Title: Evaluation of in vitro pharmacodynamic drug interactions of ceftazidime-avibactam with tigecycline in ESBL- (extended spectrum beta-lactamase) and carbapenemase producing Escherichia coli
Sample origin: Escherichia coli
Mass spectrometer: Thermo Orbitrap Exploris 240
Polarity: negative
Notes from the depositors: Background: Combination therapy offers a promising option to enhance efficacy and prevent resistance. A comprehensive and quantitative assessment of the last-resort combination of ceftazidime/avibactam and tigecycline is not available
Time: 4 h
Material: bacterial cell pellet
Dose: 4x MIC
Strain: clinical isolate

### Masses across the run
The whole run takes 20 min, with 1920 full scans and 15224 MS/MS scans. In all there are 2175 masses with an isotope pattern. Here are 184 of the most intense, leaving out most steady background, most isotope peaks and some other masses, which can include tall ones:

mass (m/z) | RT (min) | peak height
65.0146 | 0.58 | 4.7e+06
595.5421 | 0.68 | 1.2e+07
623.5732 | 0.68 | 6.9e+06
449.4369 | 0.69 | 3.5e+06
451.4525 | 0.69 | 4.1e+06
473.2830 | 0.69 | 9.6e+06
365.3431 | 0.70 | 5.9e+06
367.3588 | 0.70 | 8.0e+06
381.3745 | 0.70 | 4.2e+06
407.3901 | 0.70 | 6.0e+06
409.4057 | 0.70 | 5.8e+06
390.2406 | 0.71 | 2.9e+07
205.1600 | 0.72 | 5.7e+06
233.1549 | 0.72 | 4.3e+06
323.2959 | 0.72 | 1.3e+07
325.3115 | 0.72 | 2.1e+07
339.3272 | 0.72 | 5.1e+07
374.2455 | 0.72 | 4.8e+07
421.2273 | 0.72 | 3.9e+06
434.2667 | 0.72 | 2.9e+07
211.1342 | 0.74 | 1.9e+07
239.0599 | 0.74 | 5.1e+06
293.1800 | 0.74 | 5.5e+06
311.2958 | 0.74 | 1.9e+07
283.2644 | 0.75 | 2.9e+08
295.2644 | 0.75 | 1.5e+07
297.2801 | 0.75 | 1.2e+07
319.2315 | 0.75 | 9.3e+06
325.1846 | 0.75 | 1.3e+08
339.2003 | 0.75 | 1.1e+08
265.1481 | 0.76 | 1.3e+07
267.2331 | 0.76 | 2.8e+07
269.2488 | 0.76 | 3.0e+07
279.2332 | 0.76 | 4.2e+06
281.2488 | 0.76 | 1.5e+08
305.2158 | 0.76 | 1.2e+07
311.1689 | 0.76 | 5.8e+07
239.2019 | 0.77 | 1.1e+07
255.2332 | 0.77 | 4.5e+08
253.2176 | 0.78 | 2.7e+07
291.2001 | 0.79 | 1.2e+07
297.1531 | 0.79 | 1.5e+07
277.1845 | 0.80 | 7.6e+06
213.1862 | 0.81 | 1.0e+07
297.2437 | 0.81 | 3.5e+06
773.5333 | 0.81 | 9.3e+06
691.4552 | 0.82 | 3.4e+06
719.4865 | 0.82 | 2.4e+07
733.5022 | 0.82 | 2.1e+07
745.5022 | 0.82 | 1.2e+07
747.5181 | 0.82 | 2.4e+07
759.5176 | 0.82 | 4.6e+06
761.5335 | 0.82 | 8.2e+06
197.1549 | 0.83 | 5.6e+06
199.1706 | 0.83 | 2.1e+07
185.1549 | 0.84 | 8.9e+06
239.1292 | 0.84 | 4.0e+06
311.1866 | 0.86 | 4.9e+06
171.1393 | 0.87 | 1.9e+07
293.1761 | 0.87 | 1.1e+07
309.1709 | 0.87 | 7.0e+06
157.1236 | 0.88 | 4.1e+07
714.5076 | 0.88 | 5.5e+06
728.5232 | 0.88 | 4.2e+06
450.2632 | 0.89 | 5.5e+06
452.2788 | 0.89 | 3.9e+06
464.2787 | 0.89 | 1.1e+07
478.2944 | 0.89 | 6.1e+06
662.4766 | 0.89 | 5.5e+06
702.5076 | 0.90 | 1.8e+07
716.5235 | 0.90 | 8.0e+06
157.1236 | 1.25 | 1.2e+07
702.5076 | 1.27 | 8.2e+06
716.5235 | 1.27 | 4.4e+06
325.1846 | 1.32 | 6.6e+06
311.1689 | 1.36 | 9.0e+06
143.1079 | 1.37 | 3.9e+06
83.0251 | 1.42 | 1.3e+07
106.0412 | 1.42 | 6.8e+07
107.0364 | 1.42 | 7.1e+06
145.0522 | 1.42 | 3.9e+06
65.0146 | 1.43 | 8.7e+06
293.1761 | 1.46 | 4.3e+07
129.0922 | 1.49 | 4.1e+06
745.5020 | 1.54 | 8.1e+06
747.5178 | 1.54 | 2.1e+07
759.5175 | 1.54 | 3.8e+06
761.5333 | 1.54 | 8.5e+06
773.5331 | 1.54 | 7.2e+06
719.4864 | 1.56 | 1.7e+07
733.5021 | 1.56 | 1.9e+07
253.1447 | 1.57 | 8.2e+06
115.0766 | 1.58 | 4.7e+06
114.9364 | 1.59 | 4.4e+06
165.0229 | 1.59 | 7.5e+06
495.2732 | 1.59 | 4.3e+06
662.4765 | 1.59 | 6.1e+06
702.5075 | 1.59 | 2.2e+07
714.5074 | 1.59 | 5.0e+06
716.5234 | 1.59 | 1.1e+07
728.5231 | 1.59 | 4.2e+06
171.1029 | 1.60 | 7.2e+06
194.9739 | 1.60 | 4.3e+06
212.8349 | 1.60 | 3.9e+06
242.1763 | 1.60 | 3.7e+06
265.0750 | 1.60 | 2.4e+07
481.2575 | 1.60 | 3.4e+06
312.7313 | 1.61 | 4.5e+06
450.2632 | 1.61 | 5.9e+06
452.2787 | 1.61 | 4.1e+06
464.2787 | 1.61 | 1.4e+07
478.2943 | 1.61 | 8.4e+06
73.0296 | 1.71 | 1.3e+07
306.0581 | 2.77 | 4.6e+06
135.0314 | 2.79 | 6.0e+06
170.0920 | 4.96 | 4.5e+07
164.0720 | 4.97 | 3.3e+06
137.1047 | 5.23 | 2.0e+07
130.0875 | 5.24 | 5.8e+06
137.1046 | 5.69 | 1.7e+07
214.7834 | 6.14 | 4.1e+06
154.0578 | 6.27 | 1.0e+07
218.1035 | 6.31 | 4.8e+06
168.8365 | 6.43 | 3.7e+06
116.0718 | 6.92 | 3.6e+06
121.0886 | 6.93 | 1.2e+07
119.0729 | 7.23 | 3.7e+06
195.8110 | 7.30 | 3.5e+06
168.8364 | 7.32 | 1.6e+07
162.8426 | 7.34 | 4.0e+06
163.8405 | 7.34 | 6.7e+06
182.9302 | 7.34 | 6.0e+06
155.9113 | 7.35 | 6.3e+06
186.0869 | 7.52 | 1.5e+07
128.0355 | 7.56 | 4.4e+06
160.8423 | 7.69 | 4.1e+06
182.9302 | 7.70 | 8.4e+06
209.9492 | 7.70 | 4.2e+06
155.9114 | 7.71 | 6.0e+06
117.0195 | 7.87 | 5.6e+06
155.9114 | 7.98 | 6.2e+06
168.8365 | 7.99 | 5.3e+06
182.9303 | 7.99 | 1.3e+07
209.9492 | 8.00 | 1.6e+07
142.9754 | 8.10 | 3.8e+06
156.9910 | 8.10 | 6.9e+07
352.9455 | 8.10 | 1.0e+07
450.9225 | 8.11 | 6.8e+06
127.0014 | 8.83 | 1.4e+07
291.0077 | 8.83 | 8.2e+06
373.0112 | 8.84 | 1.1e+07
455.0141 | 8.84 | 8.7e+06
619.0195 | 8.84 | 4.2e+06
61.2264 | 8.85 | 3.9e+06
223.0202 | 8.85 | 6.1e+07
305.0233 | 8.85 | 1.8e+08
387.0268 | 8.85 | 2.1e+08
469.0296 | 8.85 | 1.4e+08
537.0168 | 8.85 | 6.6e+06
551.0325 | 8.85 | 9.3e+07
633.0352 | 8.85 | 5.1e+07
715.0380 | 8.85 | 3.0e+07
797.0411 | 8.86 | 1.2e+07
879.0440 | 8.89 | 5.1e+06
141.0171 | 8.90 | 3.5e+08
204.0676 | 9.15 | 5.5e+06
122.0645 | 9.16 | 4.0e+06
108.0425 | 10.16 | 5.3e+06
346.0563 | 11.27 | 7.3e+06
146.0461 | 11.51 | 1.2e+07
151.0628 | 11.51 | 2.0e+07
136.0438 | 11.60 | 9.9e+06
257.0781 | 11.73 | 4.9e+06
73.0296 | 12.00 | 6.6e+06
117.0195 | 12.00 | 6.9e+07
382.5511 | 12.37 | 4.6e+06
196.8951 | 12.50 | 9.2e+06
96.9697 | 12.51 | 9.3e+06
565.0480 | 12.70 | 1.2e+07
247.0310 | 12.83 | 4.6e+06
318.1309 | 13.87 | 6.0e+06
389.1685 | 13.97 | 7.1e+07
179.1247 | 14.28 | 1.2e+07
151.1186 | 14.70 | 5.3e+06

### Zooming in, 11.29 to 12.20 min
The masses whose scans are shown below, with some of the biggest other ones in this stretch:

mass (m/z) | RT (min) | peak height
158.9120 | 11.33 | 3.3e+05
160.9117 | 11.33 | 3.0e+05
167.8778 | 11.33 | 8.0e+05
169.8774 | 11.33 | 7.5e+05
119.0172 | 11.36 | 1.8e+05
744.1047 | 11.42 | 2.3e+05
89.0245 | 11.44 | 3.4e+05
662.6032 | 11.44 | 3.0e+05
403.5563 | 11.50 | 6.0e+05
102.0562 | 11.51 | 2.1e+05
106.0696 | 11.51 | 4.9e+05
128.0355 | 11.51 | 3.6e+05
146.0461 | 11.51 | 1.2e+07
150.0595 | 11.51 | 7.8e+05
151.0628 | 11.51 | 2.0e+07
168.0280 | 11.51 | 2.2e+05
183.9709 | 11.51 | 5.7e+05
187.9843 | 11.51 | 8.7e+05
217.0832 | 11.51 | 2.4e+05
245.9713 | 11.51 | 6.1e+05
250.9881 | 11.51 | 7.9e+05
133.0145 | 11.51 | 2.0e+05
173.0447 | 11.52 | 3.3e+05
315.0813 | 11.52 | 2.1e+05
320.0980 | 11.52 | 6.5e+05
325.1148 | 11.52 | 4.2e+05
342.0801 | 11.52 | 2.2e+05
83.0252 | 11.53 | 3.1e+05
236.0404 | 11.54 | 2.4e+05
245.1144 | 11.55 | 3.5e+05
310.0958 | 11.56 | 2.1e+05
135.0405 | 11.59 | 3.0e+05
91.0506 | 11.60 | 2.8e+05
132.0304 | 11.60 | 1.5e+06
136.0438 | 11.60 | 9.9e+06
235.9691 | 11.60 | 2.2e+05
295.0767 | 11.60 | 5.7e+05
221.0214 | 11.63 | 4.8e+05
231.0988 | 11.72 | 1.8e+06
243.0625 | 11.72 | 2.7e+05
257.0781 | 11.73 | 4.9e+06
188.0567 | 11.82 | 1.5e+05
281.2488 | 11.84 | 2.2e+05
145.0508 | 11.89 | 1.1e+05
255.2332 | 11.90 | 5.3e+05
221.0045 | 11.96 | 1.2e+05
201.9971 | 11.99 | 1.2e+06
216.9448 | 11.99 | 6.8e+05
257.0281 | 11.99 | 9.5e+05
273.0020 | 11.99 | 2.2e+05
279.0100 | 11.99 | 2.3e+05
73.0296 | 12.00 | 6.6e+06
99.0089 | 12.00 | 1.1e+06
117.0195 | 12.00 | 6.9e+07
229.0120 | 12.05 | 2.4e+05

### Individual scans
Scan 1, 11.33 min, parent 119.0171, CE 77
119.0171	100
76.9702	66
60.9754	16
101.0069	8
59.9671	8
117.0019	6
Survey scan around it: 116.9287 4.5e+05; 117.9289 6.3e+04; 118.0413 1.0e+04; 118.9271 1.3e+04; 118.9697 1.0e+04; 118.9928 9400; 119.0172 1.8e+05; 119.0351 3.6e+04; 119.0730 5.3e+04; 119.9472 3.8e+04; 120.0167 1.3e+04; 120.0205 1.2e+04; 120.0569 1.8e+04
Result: Ion formula probably C4H7O2S-. Likely class: Sulfonyls.
Peak assignments:
60.9754: CHOS- (C3H6O lost)
76.9702: CHO2S- (C3H6 lost)
101.0069: C4H5OS- (H2O lost)
119.0171: C4H7O2S- (precursor)

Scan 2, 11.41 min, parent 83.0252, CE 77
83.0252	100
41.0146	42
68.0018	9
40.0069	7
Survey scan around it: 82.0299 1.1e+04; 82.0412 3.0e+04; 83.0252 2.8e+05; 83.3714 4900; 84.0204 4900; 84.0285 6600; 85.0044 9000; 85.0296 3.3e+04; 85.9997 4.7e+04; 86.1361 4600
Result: Likely formula C3H4N2O ([M-H]-, ion C3H3N2O-).
Possible structures for C3H4N2O [M-H]- (probability):
N-cyanoacetamide, CC(=O)NC#N 43%
none of these 57%
Peak assignments:
68.0018: C2N2O-•
83.0252: C3H3N2O- (precursor)

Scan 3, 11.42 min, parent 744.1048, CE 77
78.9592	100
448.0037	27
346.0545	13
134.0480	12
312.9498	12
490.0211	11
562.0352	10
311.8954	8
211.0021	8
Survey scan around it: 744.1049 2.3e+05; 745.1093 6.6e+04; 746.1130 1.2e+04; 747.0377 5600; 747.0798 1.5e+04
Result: Unknown.

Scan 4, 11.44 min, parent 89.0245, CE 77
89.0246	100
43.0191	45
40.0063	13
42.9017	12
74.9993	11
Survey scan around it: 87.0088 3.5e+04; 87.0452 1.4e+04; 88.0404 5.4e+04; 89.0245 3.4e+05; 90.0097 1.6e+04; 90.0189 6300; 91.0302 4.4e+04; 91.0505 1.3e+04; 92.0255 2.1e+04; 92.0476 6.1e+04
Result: Composition C3H5O3-; not identified further.
Peak assignments:
43.0191: C2H3O- (CH2O2 lost)
89.0246: C3H5O3- (precursor)

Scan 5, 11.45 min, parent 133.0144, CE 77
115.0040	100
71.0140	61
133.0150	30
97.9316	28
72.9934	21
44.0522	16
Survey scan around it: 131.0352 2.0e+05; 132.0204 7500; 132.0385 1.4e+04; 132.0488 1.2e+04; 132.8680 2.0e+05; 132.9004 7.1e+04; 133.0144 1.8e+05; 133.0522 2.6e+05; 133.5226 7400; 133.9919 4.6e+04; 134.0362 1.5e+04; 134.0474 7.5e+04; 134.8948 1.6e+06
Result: Composition C4H5O5-; not identified further.
Peak assignments:
71.0140: C3H3O2- (CH2O3 lost)
72.9934: C2HO3- (C2H4O2 lost)
115.0040: C4H3O4- (H2O lost)
133.0150: C4H5O5- (precursor)

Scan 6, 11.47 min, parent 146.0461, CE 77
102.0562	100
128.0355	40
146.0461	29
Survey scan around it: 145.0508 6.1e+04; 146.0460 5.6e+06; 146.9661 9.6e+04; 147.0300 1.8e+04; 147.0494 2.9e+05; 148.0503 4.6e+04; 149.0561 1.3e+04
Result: [M-H]- of C5H9NO4: glutamic acid, NC(CCC(=O)O)C(=O)O.
Possible structures for C5H9NO4 [M-H]- (probability):
glutamic acid, NC(CCC(=O)O)C(=O)O 96%
none of these 4%
Peak assignments:
102.0562: C4H8NO2- (CO2 lost)
128.0355: C5H6NO3- (H2O lost)
146.0461: C5H8NO4- (precursor)

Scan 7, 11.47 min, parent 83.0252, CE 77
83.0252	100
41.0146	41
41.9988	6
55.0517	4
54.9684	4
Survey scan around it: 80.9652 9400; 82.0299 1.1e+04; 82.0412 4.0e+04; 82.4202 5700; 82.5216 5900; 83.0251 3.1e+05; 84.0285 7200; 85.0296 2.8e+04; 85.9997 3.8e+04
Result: Likely formula C3H4N2O ([M-H]-, ion C3H3N2O-).
Possible structures for C3H4N2O [M-H]- (probability):
N-cyanoacetamide, CC(=O)NC#N 30%
none of these 70%
Peak assignments:
41.9988: CNO- (C2H3N lost)
83.0252: C3H3N2O- (precursor)

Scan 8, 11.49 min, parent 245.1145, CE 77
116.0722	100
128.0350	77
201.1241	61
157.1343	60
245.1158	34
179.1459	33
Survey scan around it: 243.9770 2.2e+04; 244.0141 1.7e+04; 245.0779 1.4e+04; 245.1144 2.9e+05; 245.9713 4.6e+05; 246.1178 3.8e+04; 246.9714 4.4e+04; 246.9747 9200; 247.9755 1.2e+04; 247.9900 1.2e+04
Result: Likely formula C10H18N2O5 ([M-H]-, ion C10H17N2O5-). Likely class: Carboxylic acids and derivatives.
Possible structures for C10H18N2O5 [M-H]- (probability):
Val-Glu, CC(C)C(N)C(=O)NC(CCC(=O)O)C(=O)O 18%
H-glu-val-oh, CC(C)C(NC(=O)C(N)CCC(=O)O)C(=O)O 5%
none of these 77%
Peak assignments:
116.0722: C5H10NO2- (C5H7NO3 lost)
128.0350: C5H6NO3- (C5H11NO2 lost)
157.1343: C8H17N2O- (C2O4 lost)
201.1241: C9H17N2O3- (CO2 lost)
245.1158: C10H17N2O5- (precursor)

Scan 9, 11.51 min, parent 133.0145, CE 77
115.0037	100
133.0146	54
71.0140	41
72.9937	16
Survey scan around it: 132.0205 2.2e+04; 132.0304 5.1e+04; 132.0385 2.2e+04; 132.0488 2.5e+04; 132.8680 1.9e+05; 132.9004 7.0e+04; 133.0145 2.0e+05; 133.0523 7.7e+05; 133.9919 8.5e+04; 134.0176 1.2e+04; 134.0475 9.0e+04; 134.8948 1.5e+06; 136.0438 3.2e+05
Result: Composition C4H5O5-; not identified further. Likely class: Hydroxy acids and derivatives.
Peak assignments:
71.0140: C3H3O2- (CH2O3 lost)
72.9937: C2HO3- (C2H4O2 lost)
115.0037: C4H3O4- (H2O lost)
133.0146: C4H5O5- (precursor)

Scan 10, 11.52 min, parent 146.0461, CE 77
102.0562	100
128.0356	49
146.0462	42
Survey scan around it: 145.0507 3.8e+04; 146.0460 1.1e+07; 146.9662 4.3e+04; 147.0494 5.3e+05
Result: [M-H]- of C5H9NO4: glutamic acid, NC(CCC(=O)O)C(=O)O. Likely class: Carboxylic acids and derivatives.
Possible structures for C5H9NO4 [M-H]- (probability):
glutamic acid, NC(CCC(=O)O)C(=O)O 96%
none of these 4%
Peak assignments:
102.0562: C4H8NO2- (CO2 lost)
128.0356: C5H6NO3- (H2O lost)
146.0462: C5H8NO4- (precursor)

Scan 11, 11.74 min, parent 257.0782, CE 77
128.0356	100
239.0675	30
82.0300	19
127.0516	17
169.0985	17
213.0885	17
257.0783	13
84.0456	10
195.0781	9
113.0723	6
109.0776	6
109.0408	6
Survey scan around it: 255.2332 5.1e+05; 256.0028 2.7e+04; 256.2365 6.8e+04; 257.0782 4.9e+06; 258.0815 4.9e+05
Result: Composition C10H13N2O6-; not identified further. Likely class: Carboxylic acids and derivatives.
Peak assignments:
82.0300: C4H4NO- (C6H9NO5 lost)
84.0456: C4H6NO- (C6H7NO5 lost)
109.0408: C5H5N2O- (C5H8O5 lost)
109.0776: C6H9N2- (C4H4O6 lost)
113.0723: C5H9N2O- (C5H4O5 lost)
127.0516: C5H7N2O2- (C5H6O4 lost)
128.0356: C5H6NO3- (C5H7NO3 lost)
169.0985: C8H13N2O2- (C2O4 lost)
195.0781: C9H11N2O3- (CH2O3 lost)
213.0885: C9H13N2O4- (CO2 lost)
239.0675: C10H11N2O5- (H2O lost)
257.0783: C10H13N2O6- (precursor)

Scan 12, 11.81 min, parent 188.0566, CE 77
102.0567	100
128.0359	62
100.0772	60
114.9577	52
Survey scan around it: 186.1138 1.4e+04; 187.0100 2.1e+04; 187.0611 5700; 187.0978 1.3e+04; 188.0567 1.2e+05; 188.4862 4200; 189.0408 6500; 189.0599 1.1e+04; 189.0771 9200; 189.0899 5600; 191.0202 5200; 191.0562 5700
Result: Composition C7H10NO5-; not identified further.
Peak assignments:
100.0772: C5H10NO- (C2O4 lost)
102.0567: C4H8NO2- (C3H2O3 lost)
128.0359: C5H6NO3- (C2H4O2 lost)

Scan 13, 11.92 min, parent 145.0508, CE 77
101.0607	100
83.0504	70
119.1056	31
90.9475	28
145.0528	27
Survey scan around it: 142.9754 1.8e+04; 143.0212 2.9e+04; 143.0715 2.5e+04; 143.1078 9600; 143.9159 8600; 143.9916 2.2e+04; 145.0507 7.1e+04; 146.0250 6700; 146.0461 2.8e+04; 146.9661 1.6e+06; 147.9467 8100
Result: Composition C6H9O4-; not identified further.
Peak assignments:
83.0504: C5H7O- (CH2O3 lost)
101.0607: C5H9O2- (CO2 lost)

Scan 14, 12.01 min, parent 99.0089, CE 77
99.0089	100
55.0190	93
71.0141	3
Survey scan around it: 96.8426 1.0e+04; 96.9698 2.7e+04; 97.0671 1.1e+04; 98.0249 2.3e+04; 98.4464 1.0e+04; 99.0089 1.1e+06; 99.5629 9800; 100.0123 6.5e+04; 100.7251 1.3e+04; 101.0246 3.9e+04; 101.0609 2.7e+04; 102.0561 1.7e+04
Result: Likely formula C4H4O3 ([M-H]-, ion C4H3O3-).
Possible structures for C4H4O3 [M-H]- (probability):
Succinic anhydride, O=C1CCC(=O)O1 46%
2-hydroxybuta-2,3-dienoic acid, C=C=C(O)C(=O)O 5%
none of these 49%
Peak assignments:
55.0190: C3H3O- (CO2 lost)
99.0089: C4H3O3- (precursor)

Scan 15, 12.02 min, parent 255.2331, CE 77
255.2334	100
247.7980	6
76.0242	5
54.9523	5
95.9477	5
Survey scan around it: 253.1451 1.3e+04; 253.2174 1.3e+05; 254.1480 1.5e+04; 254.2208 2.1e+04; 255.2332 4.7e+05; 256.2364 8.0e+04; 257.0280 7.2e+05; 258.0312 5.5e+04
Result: Composition C16H31O2-; not identified further.

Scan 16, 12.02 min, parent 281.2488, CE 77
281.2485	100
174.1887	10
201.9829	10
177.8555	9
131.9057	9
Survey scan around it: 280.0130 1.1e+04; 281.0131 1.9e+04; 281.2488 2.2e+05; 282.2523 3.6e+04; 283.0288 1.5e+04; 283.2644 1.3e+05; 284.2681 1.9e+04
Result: Composition C18H33O2-; not identified further.

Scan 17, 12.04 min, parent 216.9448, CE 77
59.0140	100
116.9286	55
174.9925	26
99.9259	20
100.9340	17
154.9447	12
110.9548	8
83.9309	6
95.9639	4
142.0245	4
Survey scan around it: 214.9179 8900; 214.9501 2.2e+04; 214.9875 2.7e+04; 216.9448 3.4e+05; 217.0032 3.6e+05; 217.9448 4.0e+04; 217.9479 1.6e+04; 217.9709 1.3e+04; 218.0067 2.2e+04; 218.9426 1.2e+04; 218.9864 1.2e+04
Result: Reads as inorganic or metal-containing ion. The spectrum may be mixed.

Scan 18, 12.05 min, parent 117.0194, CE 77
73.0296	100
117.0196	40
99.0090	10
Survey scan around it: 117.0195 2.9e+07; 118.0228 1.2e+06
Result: [M-H]- of C4H6O4; a weak lead is Succinic acid, O=C(O)CCC(=O)O or something close to it.
Possible structures for C4H6O4 [M-H]- (probability):
Succinic acid, O=C(O)CCC(=O)O 44%
none of these 56%
Peak assignments:
73.0296: C3H5O2- (CO2 lost)
99.0090: C4H3O3- (H2O lost)
117.0196: C4H5O4- (precursor)

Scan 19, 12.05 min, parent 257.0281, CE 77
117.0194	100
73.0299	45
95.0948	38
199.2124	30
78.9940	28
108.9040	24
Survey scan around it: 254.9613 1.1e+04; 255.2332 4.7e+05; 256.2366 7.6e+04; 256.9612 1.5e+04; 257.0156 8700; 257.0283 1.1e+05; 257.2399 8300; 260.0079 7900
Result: Appears at about the same time as scan 18, and the two masses fit one molecule, C4H6O4, as [M-H]- there and [2M+Na-2H]- here. Without that clue: Unknown.

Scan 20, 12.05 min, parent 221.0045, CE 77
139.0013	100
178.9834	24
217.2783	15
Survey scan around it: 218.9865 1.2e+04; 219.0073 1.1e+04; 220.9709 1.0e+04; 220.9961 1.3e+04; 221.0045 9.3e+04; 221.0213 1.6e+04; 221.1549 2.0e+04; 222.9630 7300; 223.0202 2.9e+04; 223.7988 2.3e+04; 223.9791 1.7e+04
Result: Ion formula probably C6H3F6O2-.
Peak assignments:
139.0013: C4H2F3O2- (C2HF3 lost)

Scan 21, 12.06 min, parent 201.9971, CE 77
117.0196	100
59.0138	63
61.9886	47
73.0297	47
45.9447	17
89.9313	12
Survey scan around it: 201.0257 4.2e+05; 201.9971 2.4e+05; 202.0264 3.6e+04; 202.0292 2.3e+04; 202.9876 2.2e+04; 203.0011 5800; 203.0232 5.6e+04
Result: Unassigned.

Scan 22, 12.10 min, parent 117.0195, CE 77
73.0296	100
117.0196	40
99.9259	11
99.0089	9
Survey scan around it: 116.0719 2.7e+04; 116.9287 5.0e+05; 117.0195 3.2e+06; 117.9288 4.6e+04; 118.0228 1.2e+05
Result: Tentatively Succinic acid, O=C(O)CCC(=O)O (C4H6O4, [M-H]-).
Possible structures for C4H6O4 [M-H]- (probability):
Succinic acid, O=C(O)CCC(=O)O 60%
none of these 40%
Peak assignments:
73.0296: C3H5O2- (CO2 lost)
99.0089: C4H3O3- (H2O lost)
117.0196: C4H5O4- (precursor)

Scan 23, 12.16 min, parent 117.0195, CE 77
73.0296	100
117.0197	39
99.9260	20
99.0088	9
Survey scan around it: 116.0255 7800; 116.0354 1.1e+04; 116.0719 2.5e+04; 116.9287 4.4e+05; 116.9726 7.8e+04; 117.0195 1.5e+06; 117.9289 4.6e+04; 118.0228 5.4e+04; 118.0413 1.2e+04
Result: Tentatively Succinic acid, O=C(O)CCC(=O)O (C4H6O4, [M-H]-).
Possible structures for C4H6O4 [M-H]- (probability):
Succinic acid, O=C(O)CCC(=O)O 60%
none of these 40%
Peak assignments:
73.0296: C3H5O2- (CO2 lost)
99.0088: C4H3O3- (H2O lost)
117.0197: C4H5O4- (precursor)

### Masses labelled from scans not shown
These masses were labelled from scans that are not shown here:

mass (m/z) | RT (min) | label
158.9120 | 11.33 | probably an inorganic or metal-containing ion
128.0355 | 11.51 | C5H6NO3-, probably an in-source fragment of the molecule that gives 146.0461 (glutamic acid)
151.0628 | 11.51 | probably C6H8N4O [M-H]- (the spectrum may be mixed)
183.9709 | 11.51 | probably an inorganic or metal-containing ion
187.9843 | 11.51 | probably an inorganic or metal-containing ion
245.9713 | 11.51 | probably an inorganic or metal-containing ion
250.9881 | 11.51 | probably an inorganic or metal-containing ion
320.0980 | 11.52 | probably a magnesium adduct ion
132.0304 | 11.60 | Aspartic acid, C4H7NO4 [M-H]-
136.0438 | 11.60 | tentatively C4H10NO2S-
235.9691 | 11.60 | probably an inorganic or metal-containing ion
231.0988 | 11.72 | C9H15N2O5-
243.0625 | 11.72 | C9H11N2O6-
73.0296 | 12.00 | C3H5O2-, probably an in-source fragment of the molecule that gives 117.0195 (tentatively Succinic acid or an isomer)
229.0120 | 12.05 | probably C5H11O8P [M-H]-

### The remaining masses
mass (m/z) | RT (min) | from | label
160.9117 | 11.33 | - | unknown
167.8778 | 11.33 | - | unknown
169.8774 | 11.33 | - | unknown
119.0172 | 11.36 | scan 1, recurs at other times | tentatively C4H7O2S- (perhaps background, or a peak's tail)
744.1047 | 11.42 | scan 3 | unknown
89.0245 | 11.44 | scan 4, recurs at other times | C3H5O3- (perhaps background, or a peak's tail)
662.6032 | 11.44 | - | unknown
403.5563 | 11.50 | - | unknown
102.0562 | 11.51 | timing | probably an in-source fragment of the molecule that gives 146.0461 (glutamic acid)
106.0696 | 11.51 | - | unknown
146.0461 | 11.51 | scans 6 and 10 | glutamic acid, C5H9NO4 [M-H]-
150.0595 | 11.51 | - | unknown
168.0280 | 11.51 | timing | probably [M+Na-2H]- of the molecule that gives 146.0461 (glutamic acid)
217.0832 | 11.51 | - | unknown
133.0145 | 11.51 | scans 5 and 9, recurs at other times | C4H5O5- (perhaps background, or a peak's tail)
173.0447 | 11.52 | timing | probably [M+Na-2H]- of the molecule that gives 151.0628 (C6H8N4O)
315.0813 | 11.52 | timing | probably [2M+Na-2H]- of the molecule that gives 146.0461 (glutamic acid)
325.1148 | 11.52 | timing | probably [2M+Na-2H]- of the molecule that gives 151.0628 (C6H8N4O)
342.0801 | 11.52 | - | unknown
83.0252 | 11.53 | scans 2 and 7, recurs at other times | probably C3H4N2O [M-H]- (perhaps background, or a peak's tail)
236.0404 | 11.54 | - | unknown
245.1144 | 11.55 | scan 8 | probably C10H18N2O5 [M-H]-
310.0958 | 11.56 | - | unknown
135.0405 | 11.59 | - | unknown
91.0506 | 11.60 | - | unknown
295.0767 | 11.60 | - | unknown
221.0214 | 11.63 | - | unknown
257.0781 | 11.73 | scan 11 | C10H13N2O6-
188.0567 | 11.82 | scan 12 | C7H10NO5-
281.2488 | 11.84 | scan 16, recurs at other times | probably C18H33O2- (perhaps background, or a peak's tail)
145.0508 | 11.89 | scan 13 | C6H9O4-
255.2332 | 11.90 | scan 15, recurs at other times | probably C16H31O2- (perhaps background, or a peak's tail)
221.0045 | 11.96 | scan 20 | tentatively C6H3F6O2-
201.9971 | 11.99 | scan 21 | unknown
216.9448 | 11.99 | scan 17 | probably an inorganic or metal-containing ion
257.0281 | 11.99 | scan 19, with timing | probably [2M+Na-2H]- of the molecule that gives 117.0195 (tentatively Succinic acid or an isomer)
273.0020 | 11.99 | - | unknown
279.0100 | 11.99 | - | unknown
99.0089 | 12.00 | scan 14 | probably C4H4O3 [M-H]-
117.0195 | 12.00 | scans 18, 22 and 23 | tentatively Succinic acid or an isomer, C4H6O4 [M-H]-

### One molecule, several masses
- At 11.51 min, 5 masses probably come from one molecule, glutamic acid (C5H9NO4): 146.0461 [M-H]-, 168.0280 [M+Na-2H]-, 315.0813 [2M+Na-2H]-, 102.0562 fragment and 128.0355 fragment.
- At 11.51 min, 3 masses probably come from one molecule, C6H8N4O: 151.0628 [M-H]-, 173.0447 [M+Na-2H]- and 325.1148 [2M+Na-2H]-.
- At 12.00 min, 3 masses probably come from one molecule, tentatively Succinic acid or an isomer (C4H6O4): 117.0195 [M-H]-, 257.0281 [2M+Na-2H]- and 73.0296 fragment.